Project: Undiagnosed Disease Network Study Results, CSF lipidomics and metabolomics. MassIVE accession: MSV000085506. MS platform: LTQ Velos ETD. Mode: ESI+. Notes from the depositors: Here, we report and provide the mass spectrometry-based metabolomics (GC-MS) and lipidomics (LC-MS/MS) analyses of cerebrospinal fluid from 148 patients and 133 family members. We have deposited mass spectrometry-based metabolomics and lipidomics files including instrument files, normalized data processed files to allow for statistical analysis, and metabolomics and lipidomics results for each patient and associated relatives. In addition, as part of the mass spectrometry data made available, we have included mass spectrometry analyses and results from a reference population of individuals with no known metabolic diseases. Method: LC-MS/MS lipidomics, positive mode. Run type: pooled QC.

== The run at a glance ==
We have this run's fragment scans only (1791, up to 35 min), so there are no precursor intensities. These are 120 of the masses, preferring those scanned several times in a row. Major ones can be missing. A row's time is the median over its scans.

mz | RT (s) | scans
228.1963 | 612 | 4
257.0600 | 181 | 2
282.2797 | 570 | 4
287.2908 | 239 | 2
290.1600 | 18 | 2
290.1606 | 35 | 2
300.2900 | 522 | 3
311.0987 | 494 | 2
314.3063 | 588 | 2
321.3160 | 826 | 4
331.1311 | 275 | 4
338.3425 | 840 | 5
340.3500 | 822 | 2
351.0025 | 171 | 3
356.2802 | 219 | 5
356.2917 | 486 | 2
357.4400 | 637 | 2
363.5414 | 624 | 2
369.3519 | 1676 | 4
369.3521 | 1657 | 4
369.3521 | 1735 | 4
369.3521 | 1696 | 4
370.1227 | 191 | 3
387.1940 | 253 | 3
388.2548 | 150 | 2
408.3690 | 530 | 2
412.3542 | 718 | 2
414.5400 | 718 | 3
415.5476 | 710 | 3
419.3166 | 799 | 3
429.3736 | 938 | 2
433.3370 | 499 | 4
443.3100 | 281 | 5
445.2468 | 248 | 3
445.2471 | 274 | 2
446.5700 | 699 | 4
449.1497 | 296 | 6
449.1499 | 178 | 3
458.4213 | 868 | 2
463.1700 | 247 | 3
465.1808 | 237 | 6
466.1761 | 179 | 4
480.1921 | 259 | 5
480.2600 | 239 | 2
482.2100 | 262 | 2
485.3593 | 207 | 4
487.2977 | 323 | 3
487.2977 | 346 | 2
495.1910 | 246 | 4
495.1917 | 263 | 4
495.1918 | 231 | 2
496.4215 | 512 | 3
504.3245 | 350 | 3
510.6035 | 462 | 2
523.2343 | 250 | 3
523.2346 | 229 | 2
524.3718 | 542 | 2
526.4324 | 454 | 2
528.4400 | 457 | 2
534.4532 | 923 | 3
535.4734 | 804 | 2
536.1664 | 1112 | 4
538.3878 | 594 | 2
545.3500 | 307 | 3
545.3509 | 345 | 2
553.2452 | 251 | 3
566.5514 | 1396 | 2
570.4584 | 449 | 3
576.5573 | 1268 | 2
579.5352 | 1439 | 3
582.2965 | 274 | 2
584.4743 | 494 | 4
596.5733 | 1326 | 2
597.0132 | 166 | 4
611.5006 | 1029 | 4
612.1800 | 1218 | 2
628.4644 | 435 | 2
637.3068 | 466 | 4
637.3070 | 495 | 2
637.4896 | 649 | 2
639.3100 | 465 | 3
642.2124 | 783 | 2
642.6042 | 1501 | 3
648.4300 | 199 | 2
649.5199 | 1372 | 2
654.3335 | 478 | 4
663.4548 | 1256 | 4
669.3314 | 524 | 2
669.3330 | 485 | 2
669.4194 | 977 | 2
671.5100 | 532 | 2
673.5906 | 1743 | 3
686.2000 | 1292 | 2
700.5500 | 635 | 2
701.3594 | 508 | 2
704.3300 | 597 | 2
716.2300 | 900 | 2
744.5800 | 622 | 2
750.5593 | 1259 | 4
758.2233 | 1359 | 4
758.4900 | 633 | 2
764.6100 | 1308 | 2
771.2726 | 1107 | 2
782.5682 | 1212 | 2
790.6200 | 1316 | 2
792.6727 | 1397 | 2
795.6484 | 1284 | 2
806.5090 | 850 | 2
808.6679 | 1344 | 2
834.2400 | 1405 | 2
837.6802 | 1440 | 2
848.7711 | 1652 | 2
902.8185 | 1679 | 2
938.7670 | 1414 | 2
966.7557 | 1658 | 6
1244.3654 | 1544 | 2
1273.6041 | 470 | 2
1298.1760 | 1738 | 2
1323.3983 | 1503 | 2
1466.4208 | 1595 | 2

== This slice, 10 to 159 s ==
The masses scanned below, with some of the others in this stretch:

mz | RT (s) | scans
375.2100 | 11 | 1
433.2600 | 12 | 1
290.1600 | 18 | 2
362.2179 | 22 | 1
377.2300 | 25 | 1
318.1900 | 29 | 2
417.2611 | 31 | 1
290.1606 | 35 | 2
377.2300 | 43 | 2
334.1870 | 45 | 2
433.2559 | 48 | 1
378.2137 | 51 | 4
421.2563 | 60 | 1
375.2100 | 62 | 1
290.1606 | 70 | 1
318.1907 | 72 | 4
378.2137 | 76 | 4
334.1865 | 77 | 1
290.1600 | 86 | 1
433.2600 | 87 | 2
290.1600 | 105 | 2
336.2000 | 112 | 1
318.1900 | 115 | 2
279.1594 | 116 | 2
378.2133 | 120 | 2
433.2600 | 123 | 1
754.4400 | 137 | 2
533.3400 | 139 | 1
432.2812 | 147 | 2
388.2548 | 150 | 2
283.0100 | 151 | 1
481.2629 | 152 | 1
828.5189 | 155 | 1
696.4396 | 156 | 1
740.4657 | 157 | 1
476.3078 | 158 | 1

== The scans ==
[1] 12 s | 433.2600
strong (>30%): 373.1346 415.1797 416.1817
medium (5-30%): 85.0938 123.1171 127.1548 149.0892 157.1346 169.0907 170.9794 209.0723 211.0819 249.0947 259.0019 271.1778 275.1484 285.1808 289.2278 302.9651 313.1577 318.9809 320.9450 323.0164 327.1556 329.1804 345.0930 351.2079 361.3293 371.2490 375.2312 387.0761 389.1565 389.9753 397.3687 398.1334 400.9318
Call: Fragments with one fitting formula: 157.1346 C8H17N2O+, 123.1171 C9H15+.

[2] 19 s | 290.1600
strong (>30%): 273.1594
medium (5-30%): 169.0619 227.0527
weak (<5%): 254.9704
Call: Composition C13H24NO6+; not identified further. This scan alone may not settle the call.

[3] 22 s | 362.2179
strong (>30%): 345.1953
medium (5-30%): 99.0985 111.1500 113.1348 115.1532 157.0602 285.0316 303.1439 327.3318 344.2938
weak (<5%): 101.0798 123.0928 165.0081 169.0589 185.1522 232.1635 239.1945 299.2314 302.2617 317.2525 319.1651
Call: No confident match or formula.

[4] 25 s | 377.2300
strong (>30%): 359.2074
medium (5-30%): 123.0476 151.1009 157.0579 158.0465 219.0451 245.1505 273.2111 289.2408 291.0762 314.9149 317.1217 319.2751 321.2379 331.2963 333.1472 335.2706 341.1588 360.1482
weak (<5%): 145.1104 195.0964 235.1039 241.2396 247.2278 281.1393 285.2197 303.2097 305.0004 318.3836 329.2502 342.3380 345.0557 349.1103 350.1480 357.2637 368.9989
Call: Tentative composition C20H34NaO5+. This scan alone may not settle the call. Some main peaks are unassigned, so the spectrum may be mixed.

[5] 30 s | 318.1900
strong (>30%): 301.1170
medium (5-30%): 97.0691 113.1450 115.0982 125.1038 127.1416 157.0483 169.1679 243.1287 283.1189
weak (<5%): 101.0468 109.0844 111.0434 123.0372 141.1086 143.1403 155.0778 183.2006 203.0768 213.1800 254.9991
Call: Composition C15H28NO6+; not identified further. This scan alone may not settle the call. Some main peaks are unassigned, so the spectrum may be mixed.

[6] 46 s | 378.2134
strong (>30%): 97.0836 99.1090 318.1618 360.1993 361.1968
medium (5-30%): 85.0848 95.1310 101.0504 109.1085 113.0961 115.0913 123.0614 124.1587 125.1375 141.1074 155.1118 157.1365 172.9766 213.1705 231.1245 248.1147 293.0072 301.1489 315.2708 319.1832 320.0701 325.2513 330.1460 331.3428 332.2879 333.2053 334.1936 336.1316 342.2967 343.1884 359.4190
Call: Tentative composition C17H32NO8+. This scan alone may not settle the call.

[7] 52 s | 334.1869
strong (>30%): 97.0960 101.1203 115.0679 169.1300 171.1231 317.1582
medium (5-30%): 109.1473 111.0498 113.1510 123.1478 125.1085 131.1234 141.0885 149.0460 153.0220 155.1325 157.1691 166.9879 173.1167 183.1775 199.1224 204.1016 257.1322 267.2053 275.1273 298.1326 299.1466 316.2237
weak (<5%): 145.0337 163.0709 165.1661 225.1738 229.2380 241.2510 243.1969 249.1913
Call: Fragments with one fitting formula: 157.1691 C9H21N2+, 125.1085 C7H13N2+.

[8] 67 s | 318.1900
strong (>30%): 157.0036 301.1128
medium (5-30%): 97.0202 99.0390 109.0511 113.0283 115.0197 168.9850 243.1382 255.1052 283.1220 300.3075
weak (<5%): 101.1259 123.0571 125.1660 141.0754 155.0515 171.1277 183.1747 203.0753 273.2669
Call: Composition C15H28NO6+; not identified further. This scan alone may not settle the call. Some main peaks are unassigned, so the spectrum may be mixed.

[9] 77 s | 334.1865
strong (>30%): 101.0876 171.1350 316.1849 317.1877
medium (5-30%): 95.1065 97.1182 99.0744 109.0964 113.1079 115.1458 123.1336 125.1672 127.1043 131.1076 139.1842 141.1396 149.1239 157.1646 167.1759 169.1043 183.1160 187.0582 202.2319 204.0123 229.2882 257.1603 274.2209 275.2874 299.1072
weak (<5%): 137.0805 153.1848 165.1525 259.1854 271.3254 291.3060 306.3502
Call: Fragments with one fitting formula: 141.1396 C8H17N2+, 131.1076 C7H15O2+, 113.1079 C6H13N2+.

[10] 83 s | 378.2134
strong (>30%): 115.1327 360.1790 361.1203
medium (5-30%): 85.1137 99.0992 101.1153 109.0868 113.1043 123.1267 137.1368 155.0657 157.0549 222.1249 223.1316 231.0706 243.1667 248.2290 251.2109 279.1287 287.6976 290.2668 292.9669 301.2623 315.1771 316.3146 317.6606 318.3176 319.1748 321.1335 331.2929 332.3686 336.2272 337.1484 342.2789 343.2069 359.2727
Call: Tentative composition C17H32NO8+. This scan alone may not settle the call.

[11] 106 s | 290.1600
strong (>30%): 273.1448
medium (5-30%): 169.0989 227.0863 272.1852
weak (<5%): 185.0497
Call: Composition C13H24NO6+; not identified further. This scan alone may not settle the call. Some main peaks are unassigned, so the spectrum may be mixed.

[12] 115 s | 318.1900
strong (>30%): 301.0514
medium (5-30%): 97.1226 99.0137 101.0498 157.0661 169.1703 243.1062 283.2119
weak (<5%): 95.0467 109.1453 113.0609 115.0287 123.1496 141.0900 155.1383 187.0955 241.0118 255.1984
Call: Composition C15H28NO6+; not identified further. This scan alone may not settle the call. Some main peaks are unassigned, so the spectrum may be mixed.

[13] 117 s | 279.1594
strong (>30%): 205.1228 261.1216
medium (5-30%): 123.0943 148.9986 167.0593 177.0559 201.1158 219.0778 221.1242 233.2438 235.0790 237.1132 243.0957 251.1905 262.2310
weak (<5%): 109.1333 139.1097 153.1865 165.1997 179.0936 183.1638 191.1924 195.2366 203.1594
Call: C16H23O4+; most likely C16H22O4 as [M+H]+. No structure assigned.

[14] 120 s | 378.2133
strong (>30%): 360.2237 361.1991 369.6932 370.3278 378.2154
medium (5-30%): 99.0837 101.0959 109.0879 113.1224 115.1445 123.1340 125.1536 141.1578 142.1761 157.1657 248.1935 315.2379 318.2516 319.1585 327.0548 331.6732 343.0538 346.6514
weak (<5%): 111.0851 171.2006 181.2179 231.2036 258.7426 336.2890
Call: Tentative composition C17H32NO8+. This scan alone may not settle the call. Some main peaks are unassigned, so the spectrum may be mixed.

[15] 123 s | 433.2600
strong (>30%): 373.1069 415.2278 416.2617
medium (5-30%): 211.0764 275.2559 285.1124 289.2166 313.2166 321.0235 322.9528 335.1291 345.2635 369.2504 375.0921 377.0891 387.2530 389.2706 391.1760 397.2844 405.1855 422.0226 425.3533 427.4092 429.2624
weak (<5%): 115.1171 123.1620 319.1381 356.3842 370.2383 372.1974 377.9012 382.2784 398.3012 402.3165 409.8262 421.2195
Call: Losses from the precursor: HCl to 397.2844, CO2 to 389.2706.

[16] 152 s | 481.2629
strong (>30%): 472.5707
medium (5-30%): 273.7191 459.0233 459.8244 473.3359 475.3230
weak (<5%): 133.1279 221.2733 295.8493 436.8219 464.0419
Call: Composition C20H42NaO11+; not identified further. This ion alone may not settle the call.

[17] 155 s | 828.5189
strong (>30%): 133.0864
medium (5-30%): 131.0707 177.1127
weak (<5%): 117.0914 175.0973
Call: C36H78NO19+; most likely C36H74O19 as [M+NH4]+. No structure assigned.
Assigned peaks:
  177.1127 C8H17O4+
  175.0973 C8H15O4+
  133.0864 C6H13O3+
  131.0707 C6H11O3+

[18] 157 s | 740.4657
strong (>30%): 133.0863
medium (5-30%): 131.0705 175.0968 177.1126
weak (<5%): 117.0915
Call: [M+NH4]+ of C32H66O17; probably HO-PEG16-OH, OCCOCCOCCOCCOCCOCCOCCOCCOCCOCCOCCOCCOCCOCCOCCOCCO or a near isomer. Likely class: Organooxygen compounds.
Structure candidates for C32H66O17 [M+NH4]+, most likely first:
  HO-PEG16-OH, OCCOCCOCCOCCOCCOCCOCCOCCOCCOCCOCCOCCOCCOCCOCCOCCO 0.49
  CCOC(O)COCCOCCOCCOCCOCCOCCOCCOCCOCCOCCOCCOCCOCCOCCO 0.03
  something else 0.48
Assigned peaks:
  177.1126 C8H17O4+
  175.0968 C8H15O4+
  133.0863 C6H13O3+
  131.0705 C6H11O3+

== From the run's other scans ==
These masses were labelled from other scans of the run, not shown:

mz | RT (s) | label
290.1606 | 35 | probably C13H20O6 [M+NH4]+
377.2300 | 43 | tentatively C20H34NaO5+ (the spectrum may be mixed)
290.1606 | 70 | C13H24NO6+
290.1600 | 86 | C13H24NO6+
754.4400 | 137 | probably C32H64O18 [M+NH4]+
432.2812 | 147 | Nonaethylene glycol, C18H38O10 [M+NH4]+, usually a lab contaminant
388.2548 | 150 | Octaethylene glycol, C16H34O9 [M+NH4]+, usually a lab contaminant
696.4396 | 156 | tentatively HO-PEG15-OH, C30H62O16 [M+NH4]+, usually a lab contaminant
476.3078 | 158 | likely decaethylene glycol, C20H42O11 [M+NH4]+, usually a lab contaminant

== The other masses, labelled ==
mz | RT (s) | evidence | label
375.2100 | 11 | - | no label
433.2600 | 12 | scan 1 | no label
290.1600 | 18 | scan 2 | probably C13H24NO6+
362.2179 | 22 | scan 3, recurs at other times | no label (perhaps background, or a peak's tail)
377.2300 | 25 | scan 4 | tentatively C20H34NaO5+ (the spectrum may be mixed)
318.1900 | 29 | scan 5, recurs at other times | probably C15H28NO6+ (the spectrum may be mixed) (perhaps background, or a peak's tail)
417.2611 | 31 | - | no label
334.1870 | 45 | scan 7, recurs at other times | no label (perhaps background, or a peak's tail)
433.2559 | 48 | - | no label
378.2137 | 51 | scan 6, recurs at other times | tentatively C17H32NO8+ (perhaps background, or a peak's tail)
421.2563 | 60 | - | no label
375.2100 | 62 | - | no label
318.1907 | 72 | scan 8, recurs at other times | probably C15H28NO6+ (the spectrum may be mixed) (perhaps background, or a peak's tail)
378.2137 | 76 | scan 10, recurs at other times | tentatively C17H32NO8+ (perhaps background, or a peak's tail)
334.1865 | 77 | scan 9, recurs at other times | no label (perhaps background, or a peak's tail)
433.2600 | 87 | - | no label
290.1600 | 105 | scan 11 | probably C13H24NO6+ (the spectrum may be mixed)
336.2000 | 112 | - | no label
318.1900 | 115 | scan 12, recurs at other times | probably C15H28NO6+ (the spectrum may be mixed) (perhaps background, or a peak's tail)
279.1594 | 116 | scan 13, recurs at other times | probably C16H22O4 [M+H]+ (perhaps background, or a peak's tail)
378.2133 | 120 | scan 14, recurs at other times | tentatively C17H32NO8+ (the spectrum may be mixed) (perhaps background, or a peak's tail)
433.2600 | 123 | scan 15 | no label
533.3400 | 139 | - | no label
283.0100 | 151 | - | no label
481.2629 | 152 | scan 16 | probably C20H42NaO11+
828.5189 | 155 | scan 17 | probably C36H74O19 [M+NH4]+
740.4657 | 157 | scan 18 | likely HO-PEG16-OH or an isomer, C32H66O17 [M+NH4]+, usually a lab contaminant